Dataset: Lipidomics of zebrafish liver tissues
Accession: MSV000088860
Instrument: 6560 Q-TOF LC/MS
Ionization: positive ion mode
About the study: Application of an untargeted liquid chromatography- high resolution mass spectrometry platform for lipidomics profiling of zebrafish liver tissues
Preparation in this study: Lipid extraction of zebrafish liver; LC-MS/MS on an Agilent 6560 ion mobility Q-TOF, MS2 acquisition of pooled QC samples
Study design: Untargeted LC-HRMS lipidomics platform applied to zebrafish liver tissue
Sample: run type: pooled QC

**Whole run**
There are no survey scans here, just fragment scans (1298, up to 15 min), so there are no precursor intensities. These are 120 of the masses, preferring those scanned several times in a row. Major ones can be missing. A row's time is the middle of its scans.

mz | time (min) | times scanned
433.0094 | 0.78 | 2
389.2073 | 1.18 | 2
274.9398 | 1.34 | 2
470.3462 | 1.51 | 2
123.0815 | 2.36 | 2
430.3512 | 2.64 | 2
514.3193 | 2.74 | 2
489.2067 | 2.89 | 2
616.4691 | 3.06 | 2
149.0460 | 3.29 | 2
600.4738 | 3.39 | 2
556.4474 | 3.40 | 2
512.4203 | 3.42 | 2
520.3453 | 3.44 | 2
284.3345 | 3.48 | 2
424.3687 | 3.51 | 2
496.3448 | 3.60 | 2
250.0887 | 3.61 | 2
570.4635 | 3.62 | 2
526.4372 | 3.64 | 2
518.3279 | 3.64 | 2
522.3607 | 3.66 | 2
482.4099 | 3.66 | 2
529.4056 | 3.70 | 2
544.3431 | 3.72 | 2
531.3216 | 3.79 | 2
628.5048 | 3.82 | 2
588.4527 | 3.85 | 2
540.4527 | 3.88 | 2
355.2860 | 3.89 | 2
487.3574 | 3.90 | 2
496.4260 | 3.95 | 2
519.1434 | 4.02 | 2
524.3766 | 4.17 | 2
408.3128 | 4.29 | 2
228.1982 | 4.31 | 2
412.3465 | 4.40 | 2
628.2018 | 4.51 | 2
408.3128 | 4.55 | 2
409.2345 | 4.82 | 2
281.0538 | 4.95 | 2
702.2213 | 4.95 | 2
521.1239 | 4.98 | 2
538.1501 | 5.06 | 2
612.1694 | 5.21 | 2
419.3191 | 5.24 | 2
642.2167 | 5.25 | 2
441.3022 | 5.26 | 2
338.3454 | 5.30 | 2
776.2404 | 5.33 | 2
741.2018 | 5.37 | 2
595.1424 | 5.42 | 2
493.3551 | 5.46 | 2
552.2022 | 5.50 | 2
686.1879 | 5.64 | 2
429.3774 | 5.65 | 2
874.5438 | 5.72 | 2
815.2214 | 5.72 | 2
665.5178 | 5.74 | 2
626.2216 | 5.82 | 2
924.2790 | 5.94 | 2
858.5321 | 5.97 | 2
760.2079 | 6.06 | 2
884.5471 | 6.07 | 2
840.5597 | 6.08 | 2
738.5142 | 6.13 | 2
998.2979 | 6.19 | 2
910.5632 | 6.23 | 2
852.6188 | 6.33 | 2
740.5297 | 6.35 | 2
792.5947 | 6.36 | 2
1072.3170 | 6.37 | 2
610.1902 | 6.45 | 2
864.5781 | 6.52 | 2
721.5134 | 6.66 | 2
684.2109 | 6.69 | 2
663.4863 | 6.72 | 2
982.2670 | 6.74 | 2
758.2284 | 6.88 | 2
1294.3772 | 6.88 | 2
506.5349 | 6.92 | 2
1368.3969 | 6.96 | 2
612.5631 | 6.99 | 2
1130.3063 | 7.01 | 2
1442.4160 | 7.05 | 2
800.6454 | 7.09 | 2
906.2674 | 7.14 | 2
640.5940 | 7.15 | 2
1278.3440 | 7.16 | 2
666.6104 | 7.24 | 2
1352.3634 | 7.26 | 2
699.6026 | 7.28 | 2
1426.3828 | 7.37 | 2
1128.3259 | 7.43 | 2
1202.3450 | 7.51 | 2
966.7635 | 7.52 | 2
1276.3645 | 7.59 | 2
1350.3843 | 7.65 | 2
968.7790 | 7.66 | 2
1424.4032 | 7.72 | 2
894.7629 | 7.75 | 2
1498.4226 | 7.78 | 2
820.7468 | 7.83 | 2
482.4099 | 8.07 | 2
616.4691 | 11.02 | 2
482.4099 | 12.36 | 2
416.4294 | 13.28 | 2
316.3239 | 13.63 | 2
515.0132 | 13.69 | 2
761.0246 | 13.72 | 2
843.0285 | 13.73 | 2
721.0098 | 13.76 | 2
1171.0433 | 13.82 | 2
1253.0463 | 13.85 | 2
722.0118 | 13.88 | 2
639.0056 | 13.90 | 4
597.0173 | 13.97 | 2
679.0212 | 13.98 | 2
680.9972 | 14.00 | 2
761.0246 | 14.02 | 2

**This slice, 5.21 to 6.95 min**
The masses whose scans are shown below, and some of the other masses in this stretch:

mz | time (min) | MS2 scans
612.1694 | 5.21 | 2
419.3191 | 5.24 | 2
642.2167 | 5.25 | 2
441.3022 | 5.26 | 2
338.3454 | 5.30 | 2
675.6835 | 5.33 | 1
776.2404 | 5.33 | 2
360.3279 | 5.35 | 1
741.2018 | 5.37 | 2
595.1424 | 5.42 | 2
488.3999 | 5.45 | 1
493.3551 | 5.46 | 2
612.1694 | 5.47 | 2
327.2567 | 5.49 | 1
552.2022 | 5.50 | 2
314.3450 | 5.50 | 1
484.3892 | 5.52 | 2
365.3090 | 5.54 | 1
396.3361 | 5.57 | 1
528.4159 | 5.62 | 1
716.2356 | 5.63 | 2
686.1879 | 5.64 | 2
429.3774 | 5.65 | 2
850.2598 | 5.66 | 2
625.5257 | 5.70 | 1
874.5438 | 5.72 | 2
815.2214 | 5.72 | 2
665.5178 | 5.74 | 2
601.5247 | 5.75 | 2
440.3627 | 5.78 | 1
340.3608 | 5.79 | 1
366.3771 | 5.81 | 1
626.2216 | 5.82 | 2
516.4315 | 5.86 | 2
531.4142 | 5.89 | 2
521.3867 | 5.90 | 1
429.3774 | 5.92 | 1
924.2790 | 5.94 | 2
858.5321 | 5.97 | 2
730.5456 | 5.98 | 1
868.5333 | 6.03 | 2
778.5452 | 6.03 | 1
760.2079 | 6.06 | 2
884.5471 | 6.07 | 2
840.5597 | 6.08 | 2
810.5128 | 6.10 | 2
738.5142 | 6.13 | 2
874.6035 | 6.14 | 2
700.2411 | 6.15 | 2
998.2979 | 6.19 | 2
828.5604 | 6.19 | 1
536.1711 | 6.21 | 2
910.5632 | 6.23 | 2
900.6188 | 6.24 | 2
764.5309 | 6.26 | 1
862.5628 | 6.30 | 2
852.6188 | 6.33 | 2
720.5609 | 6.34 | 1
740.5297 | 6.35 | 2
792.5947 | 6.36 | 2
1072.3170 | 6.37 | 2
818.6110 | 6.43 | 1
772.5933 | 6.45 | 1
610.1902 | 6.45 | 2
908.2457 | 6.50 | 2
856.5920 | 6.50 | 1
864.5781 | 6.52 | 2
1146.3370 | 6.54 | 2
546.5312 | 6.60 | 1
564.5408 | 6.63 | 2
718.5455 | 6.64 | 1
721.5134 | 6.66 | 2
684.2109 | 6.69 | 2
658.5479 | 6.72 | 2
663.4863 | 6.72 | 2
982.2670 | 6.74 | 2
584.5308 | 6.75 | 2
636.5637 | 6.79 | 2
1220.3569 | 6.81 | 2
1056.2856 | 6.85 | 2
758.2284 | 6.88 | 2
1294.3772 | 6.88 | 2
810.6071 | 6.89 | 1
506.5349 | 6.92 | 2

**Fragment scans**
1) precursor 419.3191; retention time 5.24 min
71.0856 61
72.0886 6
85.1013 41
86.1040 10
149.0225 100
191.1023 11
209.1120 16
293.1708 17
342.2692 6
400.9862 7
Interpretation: [M+H]+ of C26H42O4; probably Diisononyl phthalate, CC(C)CCCCCCOC(=O)c1ccccc1C(=O)OCCCCCCC(C)C or a near isomer. (p = 0.80). Class: Benzene and substituted derivatives.
Peak formulas, by exact mass:
m/z 71.0856 C5H11+
m/z 85.1013 C6H13+
m/z 149.0225 C8H5O3+
Ranked candidates for C26H42O4 [M+H]+:
Diisononyl phthalate, CC(C)CCCCCCOC(=O)c1ccccc1C(=O)OCCCCCCC(C)C (40%)
Bis(3,5,5-trimethylhexyl) phthalate, CC(CCOC(=O)c1ccccc1C(=O)OCCC(C)CC(C)(C)C)CC(C)(C)C (9%)
bis(2,4-dimethylheptyl) benzene-1,2-dicarboxylate, CCCC(C)CC(C)COC(=O)c1ccccc1C(=O)OCC(C)CC(C)CCC (5%)
Dinonyl phthalate, CCCCCCCCCOC(=O)c1ccccc1C(=O)OCCCCCCCCC (4%)
not listed (42%)

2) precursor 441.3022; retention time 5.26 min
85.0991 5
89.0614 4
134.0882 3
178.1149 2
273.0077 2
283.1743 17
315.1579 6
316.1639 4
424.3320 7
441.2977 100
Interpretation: Comes out with scan 1, and the two masses fit one molecule, C26H42O4, as [M+H]+ there and [M+Na]+ here. The ion is then C26H42NaO4+.

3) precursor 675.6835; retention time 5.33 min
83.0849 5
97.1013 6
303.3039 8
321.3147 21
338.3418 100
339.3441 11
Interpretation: The ion is C44H87N2O2+. (p = 0.99). Class: Fatty Acyls.
Peak formulas, by exact mass:
m/z 83.0849 C6H11+
m/z 97.1013 C7H13+
m/z 303.3039 C22H39+
m/z 321.3147 C22H41O+
m/z 338.3418 C22H44NO+

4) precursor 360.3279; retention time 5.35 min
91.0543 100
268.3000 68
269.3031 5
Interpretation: Tentatively the lipid FA 22:1 amide (C22H43NO, [M+Na]+). Another ion of the same compound would help confirm this. (p = 0.63).
Peak formulas, by exact mass:
m/z 91.0543 C7H7+
m/z 268.3000 C18H38N+ (loss of C4H5NaO)

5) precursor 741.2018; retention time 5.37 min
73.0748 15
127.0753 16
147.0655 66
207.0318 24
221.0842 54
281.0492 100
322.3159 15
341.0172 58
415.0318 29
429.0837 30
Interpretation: Likely siloxane background ion. (p = 0.95)

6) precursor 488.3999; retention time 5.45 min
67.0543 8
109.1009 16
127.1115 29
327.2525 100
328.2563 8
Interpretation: Best ion formula, uncertain: C27H54NO6+.
Peak formulas, by exact mass:
m/z 67.0543 C5H7+
m/z 109.1009 C8H13+
m/z 127.1115 C8H15O+
m/z 327.2525 C19H35O4+ (loss of C8H19NO2)

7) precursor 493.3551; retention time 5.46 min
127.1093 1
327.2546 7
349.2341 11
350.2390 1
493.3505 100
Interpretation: Best ion formula, uncertain: C27H50NaO6+.
Peak formulas, by exact mass:
m/z 327.2546 C19H35O4+ (loss of C8H15NaO2)
m/z 349.2341 C19H34NaO4+ (loss of C8H16O2)
m/z 493.3505 C27H50NaO6+ precursor

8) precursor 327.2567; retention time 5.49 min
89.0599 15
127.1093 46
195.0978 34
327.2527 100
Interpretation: The ion is C19H35O4+. Possibly formed in the source.

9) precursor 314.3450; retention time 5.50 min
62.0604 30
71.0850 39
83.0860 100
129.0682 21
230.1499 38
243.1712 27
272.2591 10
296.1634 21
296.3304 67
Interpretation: The ion is C20H44NO+. (p = 0.93).
Peak formulas, by exact mass:
m/z 62.0604 C2H8NO+
m/z 71.0850 C5H11+
m/z 83.0860 C6H11+
m/z 296.3304 C20H42N+ (loss of H2O)
Ranked candidates for C20H43NO [M+H]+:
3-amino-2-methylnonadecan-4-ol, CCCCCCCCCCCCCCCC(O)C(N)C(C)C (22%)
Paecilaminol, CCC(C)CC(C)CCCCCCCCCCC(O)C(C)N (20%)
not listed (58%)

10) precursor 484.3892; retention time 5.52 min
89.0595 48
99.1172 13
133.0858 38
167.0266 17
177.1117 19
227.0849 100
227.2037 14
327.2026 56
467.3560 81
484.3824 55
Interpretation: The ion is C24H54NO8+. (p = 1.00). Class: Organooxygen compounds.
Peak formulas, by exact mass:
m/z 89.0595 C4H9O2+
m/z 99.1172 C7H15+
m/z 133.0858 C6H13O3+
m/z 177.1117 C8H17O4+
m/z 327.2026 C14H31O8+ (loss of C10H23N)
m/z 467.3560 C24H51O8+ (loss of NH3)
m/z 484.3824 C24H54NO8+ precursor

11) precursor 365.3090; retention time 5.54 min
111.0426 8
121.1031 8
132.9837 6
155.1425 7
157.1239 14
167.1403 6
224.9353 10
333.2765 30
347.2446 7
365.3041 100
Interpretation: The ion is C23H41O3+. This scan alone may not settle the call.

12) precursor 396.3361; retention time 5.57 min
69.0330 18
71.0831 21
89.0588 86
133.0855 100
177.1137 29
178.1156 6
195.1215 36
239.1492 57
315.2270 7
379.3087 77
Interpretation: Tentatively 2-[2-[2-[2-(2-decoxyethoxy)ethoxy]ethoxy]ethoxy]ethanol, CCCCCCCCCCOCCOCCOCCOCCOCCO or a related isomer (C20H42O6, [M+NH4]+). (p = 0.52). Class: Organooxygen compounds.
Peak formulas, by exact mass:
m/z 69.0330 C4H5O+
m/z 89.0588 C4H9O2+
m/z 133.0855 C6H13O3+
m/z 195.1215 C8H19O5+
m/z 239.1492 C10H23O6+ (loss of C10H23N)
Ranked candidates for C20H42O6 [M+NH4]+:
2-[2-[2-[2-(2-decoxyethoxy)ethoxy]ethoxy]ethoxy]ethanol, CCCCCCCCCCOCCOCCOCCOCCOCCO (34%)
CCCCC(C)CCCCOCCOCCOCCOCCOCCO (6%)
CCCCCC(CCC)COCCOCCOCCOCCOCCO (4%)
not listed (56%)

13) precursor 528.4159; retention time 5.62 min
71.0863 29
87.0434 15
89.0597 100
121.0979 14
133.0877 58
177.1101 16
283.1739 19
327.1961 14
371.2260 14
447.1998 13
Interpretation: The ion is C26H58NO9+. (p = 0.99). Class: Organooxygen compounds.
Peak formulas, by exact mass:
m/z 71.0863 C5H11+
m/z 87.0434 C4H7O2+
m/z 89.0597 C4H9O2+
m/z 283.1739 C12H27O7+
m/z 371.2260 C16H35O9+ (loss of C10H23N)

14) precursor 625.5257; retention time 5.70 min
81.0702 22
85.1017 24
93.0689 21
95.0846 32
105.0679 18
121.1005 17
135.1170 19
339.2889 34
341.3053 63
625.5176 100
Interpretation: Best ion formula, uncertain: C41H69O4+. This scan alone may not settle the call. (p = 0.69).
Peak formulas, by exact mass:
m/z 81.0702 C6H9+
m/z 85.1017 C6H13+
m/z 93.0689 C7H9+
m/z 95.0846 C7H11+
m/z 121.1005 C9H13+
m/z 135.1170 C10H15+
m/z 339.2889 C21H39O3+
m/z 341.3053 C21H41O3+
m/z 625.5176 C41H69O4+ precursor

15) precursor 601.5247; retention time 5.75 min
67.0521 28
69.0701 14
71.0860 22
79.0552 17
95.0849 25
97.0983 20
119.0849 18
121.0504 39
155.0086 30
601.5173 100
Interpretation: Best ion formula, uncertain: C39H69O4+.
Peak formulas, by exact mass:
m/z 69.0701 C5H9+
m/z 71.0860 C5H11+
m/z 79.0552 C6H7+
m/z 95.0849 C7H11+
m/z 119.0849 C9H11+
m/z 121.0504 C4H9O4+
m/z 601.5173 C39H69O4+ precursor

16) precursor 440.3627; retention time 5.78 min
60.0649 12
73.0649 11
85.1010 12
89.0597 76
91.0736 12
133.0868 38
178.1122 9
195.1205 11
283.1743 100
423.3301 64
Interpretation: Tentatively CCCCCCCCCCOCCOCCOCCOCCOCCOCCO or a related isomer (C22H46O7, [M+NH4]+). (p = 0.51). Class: Organooxygen compounds.
Peak formulas, by exact mass:
m/z 73.0649 C4H9O+
m/z 85.1010 C6H13+
m/z 89.0597 C4H9O2+
m/z 133.0868 C6H13O3+
m/z 283.1743 C12H27O7+ (loss of C10H23N)
m/z 423.3301 C22H47O7+ (loss of NH3)
Ranked candidates for C22H46O7 [M+NH4]+:
CCCCCCCCCCOCCOCCOCCOCCOCCOCCO (42%)
CCCCCCCCC(C)OCCOCCOCCOCCOCCOCCO (in silico) (5%)
CCCCCC(CCC)COCCOCCOCCOCCOCCOCCO (5%)
not listed (48%)

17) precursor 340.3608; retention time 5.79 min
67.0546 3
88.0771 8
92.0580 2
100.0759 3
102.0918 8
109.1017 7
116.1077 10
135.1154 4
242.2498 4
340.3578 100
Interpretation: Likely formula C22H45NO ([M+H]+, ion C22H46NO+). This scan alone may not settle the call. (p = 0.82).
Peak formulas, by exact mass:
m/z 67.0546 C5H7+
m/z 100.0759 C5H10NO+
m/z 102.0918 C5H12NO+
m/z 109.1017 C8H13+
m/z 116.1077 C6H14NO+
m/z 340.3578 C22H46NO+ precursor
Ranked candidates for C22H45NO [M+H]+:
Docosanamide, CCCCCCCCCCCCCCCCCCCCCC(N)=O (32%)
not listed (68%)

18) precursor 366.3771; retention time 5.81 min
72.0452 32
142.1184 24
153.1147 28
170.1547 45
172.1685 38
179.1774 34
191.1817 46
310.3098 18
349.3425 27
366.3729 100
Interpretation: Precursor loses C4H8 to 310.3098. By mass alone: 72.0452 C3H6NO+. No confident formula. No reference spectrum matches.

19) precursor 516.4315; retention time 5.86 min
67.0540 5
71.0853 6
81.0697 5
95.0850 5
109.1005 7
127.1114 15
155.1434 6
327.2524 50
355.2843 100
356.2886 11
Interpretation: Likely formula C29H54O6 ([M+NH4]+, ion C29H58NO6+). (p = 0.97). Class: Glycerolipids.
Peak formulas, by exact mass:
m/z 67.0540 C5H7+
m/z 71.0853 C5H11+
m/z 81.0697 C6H9+
m/z 95.0850 C7H11+
m/z 109.1005 C8H13+
m/z 127.1114 C8H15O+
m/z 155.1434 C10H19O+
m/z 327.2524 C19H35O4+ (loss of C10H23NO2)
m/z 355.2843 C21H39O4+ (loss of C8H19NO2)

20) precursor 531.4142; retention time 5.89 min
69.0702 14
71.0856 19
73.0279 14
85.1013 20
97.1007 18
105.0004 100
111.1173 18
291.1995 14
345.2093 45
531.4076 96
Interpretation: [M+H]+ of C30H58O5S; probably CCCCCCCCCCCCOC(=O)CCSCCC(=O)OCCCCCCC(O)CCCCC or a near isomer. (p = 0.83). Class: Carboxylic acids and derivatives.
Peak formulas, by exact mass:
m/z 69.0702 C5H9+
m/z 71.0856 C5H11+
m/z 73.0279 C3H5O2+
m/z 85.1013 C6H13+
m/z 97.1007 C7H13+
m/z 105.0004 C3H5O2S+
m/z 111.1173 C8H15+
m/z 291.1995 C15H31O3S+
m/z 345.2093 C18H33O4S+ (loss of C12H26O)
m/z 531.4076 C30H59O5S+ precursor

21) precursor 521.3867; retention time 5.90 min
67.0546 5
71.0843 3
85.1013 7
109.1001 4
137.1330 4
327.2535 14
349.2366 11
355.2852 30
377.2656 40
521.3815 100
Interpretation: Elutes with scan 19, and together they fit one molecule, C29H54O6, as [M+NH4]+ there and [M+Na]+ here. So this ion is probably C29H54NaO6+.
Peak formulas, by exact mass:
m/z 67.0546 C5H7+
m/z 85.1013 C6H13+
m/z 109.1001 C8H13+
m/z 137.1330 C10H17+
m/z 327.2535 C19H35O4+ (loss of C10H19NaO2)
m/z 349.2366 C19H34NaO4+ (loss of C10H20O2)
m/z 355.2852 C21H39O4+ (loss of C8H15NaO2)
m/z 377.2656 C21H38NaO4+ (loss of C8H16O2)
m/z 521.3815 C29H54NaO6+ precursor

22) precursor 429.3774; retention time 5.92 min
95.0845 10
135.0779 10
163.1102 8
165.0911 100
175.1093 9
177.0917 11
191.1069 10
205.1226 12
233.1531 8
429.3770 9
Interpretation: The ion is C29H49O2+. (p = 0.99). Class: Prenol lipids.
Peak formulas, by exact mass:
m/z 95.0845 C7H11+
m/z 165.0911 C10H13O2+
m/z 177.0917 C11H13O2+
m/z 191.1069 C12H15O2+
m/z 205.1226 C13H17O2+
m/z 233.1531 C15H21O2+ (loss of C14H28)
m/z 429.3770 C29H49O2+ precursor
Ranked candidates:
Cc1c(C)c2c(c(C)c1O)C=CC(C)(CCCC(C)CCCC(C)CCCC(C)C)O2 as [M+H]+ (12%)
Tocopherylquinone, CC1=C(C)C(=O)C(CCC(C)(O)CCCC(C)CCCC(C)CCCC(C)C)=C(C)C1=O as [M+H-H2O]+ (9%)
Cc1c(C)c2c(c(C)c1O)CCC(C)(CCCC(C)CCCC(C)CCCC(C)(C)O)O2 as [M+H-H2O]+ (4%)
13-hydroxy-alpha-tocopherol, Cc1c(C)c2c(c(C)c1O)CCC(C)(CCCC(C)CCCC(C)CCCC(C)CO)O2 as [M+H-H2O]+ (3%)
not listed (72%)

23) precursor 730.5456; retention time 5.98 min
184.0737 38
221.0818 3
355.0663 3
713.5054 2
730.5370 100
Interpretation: Level 3: PC 32:2 | C40H76NO8P | [M+H]+.
Peak formulas, by exact mass:
m/z 184.0737 C5H15NO4P+
m/z 221.0818 C12H13O4+
m/z 730.5370 C40H77NO8P+ precursor

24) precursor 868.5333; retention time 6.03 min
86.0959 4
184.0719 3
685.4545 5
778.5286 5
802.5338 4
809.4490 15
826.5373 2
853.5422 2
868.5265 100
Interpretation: Precursor loses C3H9N to 809.4490. By mass alone: 86.0959 C5H12N+. No confident formula. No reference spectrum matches.

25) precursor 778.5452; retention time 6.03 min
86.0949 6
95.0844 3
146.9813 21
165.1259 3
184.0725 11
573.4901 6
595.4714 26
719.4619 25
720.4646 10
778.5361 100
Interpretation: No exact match. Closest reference: PC 34:1 ([M+Na]+ 782.5670), shifted by -4.0313 (-H4). Ion C42H78NNaO8P+, neutral C42H78NO8P. Suggests four fewer hydrogens (two more double bonds or rings). The link is tentative.
Peak formulas, by exact mass:
m/z 146.9813 C2H5NaO4P+
m/z 778.5361 C42H78NNaO8P+ precursor

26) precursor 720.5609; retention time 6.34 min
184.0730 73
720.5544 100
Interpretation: Fragments are those of a phosphatidylcholine. Mass fits PC 31:0, C39H78NO8P, as [M+H]+.
Peak formulas, by exact mass:
m/z 184.0730 C5H15NO4P+
m/z 720.5544 C39H79NO8P+ precursor

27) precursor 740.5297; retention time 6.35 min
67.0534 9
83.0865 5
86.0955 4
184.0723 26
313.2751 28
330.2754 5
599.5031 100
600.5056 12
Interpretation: The ion is C41H75NO8P+. (p = 1.00). Class: Glycerophospholipids.
Peak formulas, by exact mass:
m/z 67.0534 C5H7+
m/z 83.0865 C6H11+
m/z 86.0955 C5H12N+
m/z 184.0723 C5H15NO4P+
m/z 313.2751 C19H37O3+
m/z 599.5031 C39H67O4+ (loss of C2H8NO4P)

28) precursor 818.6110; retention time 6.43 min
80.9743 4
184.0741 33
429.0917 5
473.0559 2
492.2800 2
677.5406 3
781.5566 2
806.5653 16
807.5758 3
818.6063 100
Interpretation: ether phosphatidylcholine; PC O-40:7; C48H84NO7P; [M+H]+.
Peak formulas, by exact mass:
m/z 80.9743 H2O3P+
m/z 184.0741 C5H15NO4P+
m/z 818.6063 C48H85NO7P+ precursor

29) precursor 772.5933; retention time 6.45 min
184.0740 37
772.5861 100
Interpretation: The ion is C43H83NO8P+. (p = 1.00). Class: Glycerophospholipids.
Peak formulas, by exact mass:
m/z 184.0740 C5H15NO4P+
m/z 772.5861 C43H83NO8P+ precursor

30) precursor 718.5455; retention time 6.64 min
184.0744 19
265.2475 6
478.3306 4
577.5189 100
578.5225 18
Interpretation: The ion is C39H77NO8P+. (p = 1.00). Class: Glycerophospholipids.
Peak formulas, by exact mass:
m/z 478.3306 C24H49NO6P+
m/z 577.5189 C37H69O4+ (loss of C2H8NO4P)

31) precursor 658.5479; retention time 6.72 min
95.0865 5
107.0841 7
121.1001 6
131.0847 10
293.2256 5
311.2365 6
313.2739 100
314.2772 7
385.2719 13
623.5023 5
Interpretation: Level 3: DG 16:0_22:6 | C41H68O5 | [M+NH4]+.
Peak formulas, by exact mass:
m/z 95.0865 C7H11+
m/z 121.1001 C9H13+
m/z 131.0847 C10H11+
m/z 293.2256 C22H29+
m/z 311.2365 C22H31O+
m/z 313.2739 C19H37O3+
m/z 385.2719 C25H37O3+
m/z 623.5023 C41H67O4+ (loss of H2O + NH3)

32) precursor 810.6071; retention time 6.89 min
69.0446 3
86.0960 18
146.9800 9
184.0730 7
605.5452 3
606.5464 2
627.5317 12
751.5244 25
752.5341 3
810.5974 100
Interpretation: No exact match. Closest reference: PC 34:1 ([M+Na]+ 782.5670), shifted by +28.0313 (+C2H4). That gives C44H86NO8P ([M+Na]+). Most simply C2H4 more (chain two carbons longer, or two methyls), position undetermined. The scaffold is a hypothesis.
Peak formulas, by exact mass:
m/z 86.0960 C5H12N+
m/z 810.5974 C44H86NNaO8P+ precursor

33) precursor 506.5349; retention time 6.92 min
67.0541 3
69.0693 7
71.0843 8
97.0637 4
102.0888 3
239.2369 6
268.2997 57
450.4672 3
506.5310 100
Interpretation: Likely formula C34H67NO ([M+H]+, ion C34H68NO+). (p = 0.94). Class: Fatty Acyls.
Peak formulas, by exact mass:
m/z 67.0541 C5H7+
m/z 69.0693 C5H9+
m/z 97.0637 C6H9O+
m/z 239.2369 C16H31O+
m/z 268.2997 C18H38N+
m/z 450.4672 C30H60NO+ (loss of C4H8)
m/z 506.5310 C34H68NO+ precursor
Ranked candidates for C34H67NO [M+H]+:
N-[(Z)-octadec-9-enyl]hexadecanamide, CCCCCCCCC=CCCCCCCCCNC(=O)CCCCCCCCCCCCCCC (51%)
not listed (49%)

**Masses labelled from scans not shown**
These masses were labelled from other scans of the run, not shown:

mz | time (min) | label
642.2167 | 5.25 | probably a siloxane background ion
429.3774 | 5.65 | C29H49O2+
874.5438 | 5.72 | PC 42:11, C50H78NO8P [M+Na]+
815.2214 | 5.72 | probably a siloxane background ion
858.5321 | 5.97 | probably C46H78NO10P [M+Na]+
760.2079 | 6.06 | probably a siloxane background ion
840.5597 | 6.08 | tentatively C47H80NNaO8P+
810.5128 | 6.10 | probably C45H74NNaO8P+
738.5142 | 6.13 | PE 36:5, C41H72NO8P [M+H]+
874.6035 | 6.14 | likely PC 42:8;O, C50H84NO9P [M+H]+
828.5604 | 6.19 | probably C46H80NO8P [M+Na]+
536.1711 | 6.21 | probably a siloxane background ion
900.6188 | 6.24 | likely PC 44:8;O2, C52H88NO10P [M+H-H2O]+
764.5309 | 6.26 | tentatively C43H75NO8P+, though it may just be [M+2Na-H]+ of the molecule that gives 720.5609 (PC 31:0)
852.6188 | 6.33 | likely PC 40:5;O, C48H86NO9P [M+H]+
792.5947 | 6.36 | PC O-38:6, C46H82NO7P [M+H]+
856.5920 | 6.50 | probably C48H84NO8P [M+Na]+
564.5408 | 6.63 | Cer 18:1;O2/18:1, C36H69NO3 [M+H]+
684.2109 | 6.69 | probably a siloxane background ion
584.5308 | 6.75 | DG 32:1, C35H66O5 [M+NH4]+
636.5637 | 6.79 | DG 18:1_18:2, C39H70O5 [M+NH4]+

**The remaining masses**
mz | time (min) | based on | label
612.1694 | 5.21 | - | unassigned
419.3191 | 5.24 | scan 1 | likely Diisononyl phthalate or an isomer, C26H42O4 [M+H]+, usually a lab contaminant
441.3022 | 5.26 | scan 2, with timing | probably [M+Na]+ of the molecule that gives 419.3191 (likely Diisononyl phthalate or an isomer), usually a lab contaminant
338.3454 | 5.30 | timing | probably [M+H]+ of the molecule that gives 360.3279 (tentatively FA 22:1 amide), usually a lab contaminant
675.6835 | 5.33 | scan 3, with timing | probably [2M+H]+ of the molecule that gives 360.3279 (tentatively FA 22:1 amide), usually a lab contaminant
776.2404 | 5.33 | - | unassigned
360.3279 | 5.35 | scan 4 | tentatively FA 22:1 amide, C22H43NO [M+Na]+, usually a lab contaminant
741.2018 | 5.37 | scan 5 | probably a siloxane background ion
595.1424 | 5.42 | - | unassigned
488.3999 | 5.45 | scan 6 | tentatively C27H54NO6+
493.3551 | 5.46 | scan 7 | tentatively C27H50NaO6+
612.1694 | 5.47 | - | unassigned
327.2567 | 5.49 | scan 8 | probably C19H35O4+
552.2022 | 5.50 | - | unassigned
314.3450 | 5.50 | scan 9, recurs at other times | C20H44NO+ (perhaps background, or a peak's tail)
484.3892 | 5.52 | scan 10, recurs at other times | C24H54NO8+ (perhaps background, or a peak's tail)
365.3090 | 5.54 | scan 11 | probably C23H41O3+
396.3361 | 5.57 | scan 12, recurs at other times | tentatively 2-[2-[2-[2-(2-decoxyethoxy)ethoxy]ethoxy]ethoxy]ethanol or an isomer, C20H42O6 [M+NH4]+, usually a lab contaminant (perhaps background, or a peak's tail)
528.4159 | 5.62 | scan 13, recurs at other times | C26H58NO9+ (perhaps background, or a peak's tail)
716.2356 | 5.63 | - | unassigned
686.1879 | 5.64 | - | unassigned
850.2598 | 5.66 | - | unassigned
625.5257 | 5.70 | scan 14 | tentatively C41H69O4+
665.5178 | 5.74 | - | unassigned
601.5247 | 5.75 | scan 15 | tentatively C39H69O4+
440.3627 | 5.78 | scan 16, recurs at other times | tentatively CCCCCCCCCCOCCOCCOCCOCCOCCOCCO or an isomer, C22H46O7 [M+NH4]+, usually a lab contaminant (perhaps background, or a peak's tail)
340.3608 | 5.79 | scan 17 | probably C22H45NO [M+H]+
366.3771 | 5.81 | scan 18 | unassigned
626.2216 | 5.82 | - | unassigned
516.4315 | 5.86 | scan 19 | probably C29H54O6 [M+NH4]+
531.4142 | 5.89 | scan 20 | likely CCCCCCCCCCCCOC(=O)CCSCCC(=O)OCCCCCCC(O)CCCCC or an isomer, C30H58O5S [M+H]+, usually a lab contaminant
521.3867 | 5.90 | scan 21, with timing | probably [M+Na]+ of the molecule that gives 516.4315 (C29H54O6)
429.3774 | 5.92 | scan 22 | C29H49O2+
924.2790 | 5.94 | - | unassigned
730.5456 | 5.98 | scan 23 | PC 32:2, C40H76NO8P [M+H]+
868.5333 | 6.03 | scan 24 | unassigned
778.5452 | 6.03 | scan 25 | probably C42H78NO8P [M+Na]+
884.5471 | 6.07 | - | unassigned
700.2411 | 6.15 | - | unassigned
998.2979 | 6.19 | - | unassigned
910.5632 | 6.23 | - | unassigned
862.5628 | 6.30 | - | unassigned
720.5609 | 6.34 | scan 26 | PC 31:0, C39H78NO8P [M+H]+
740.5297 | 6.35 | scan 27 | C41H75NO8P+
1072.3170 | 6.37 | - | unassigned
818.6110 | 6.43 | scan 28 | PC O-40:7, C48H84NO7P [M+H]+
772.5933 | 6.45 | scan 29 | C43H83NO8P+
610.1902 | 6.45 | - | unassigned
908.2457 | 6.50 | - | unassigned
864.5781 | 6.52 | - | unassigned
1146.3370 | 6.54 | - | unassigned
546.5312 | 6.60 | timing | probably [M+H-H2O]+ of the molecule that gives 564.5408 (Cer 18:1;O2/18:1)
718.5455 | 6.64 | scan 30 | C39H77NO8P+
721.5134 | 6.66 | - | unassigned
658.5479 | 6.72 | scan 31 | DG 16:0_22:6, C41H68O5 [M+NH4]+
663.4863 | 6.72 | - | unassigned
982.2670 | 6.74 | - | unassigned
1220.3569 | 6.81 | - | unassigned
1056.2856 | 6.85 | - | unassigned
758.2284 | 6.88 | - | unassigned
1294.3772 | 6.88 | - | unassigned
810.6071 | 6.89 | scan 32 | probably C44H86NO8P [M+Na]+
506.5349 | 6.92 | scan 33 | probably C34H67NO [M+H]+

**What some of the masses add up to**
- At 5.24 min, 2 masses probably come from one molecule, likely Diisononyl phthalate or an isomer (C26H42O4), usually a lab contaminant: 419.3191 [M+H]+ and 441.3022 [M+Na]+.
- At 5.35 min, 3 masses probably come from one molecule, tentatively FA 22:1 amide (C22H43NO), usually a lab contaminant: 360.3279 [M+Na]+, 338.3454 [M+H]+ and 675.6835 [2M+H]+.
- At 5.86 min, 2 masses probably come from one molecule, C29H54O6: 516.4315 [M+NH4]+ and 521.3867 [M+Na]+.
- At 6.63 min, 2 masses probably come from one molecule, Cer 18:1;O2/18:1 (C36H69NO3): 564.5408 [M+H]+ and 546.5312 [M+H-H2O]+.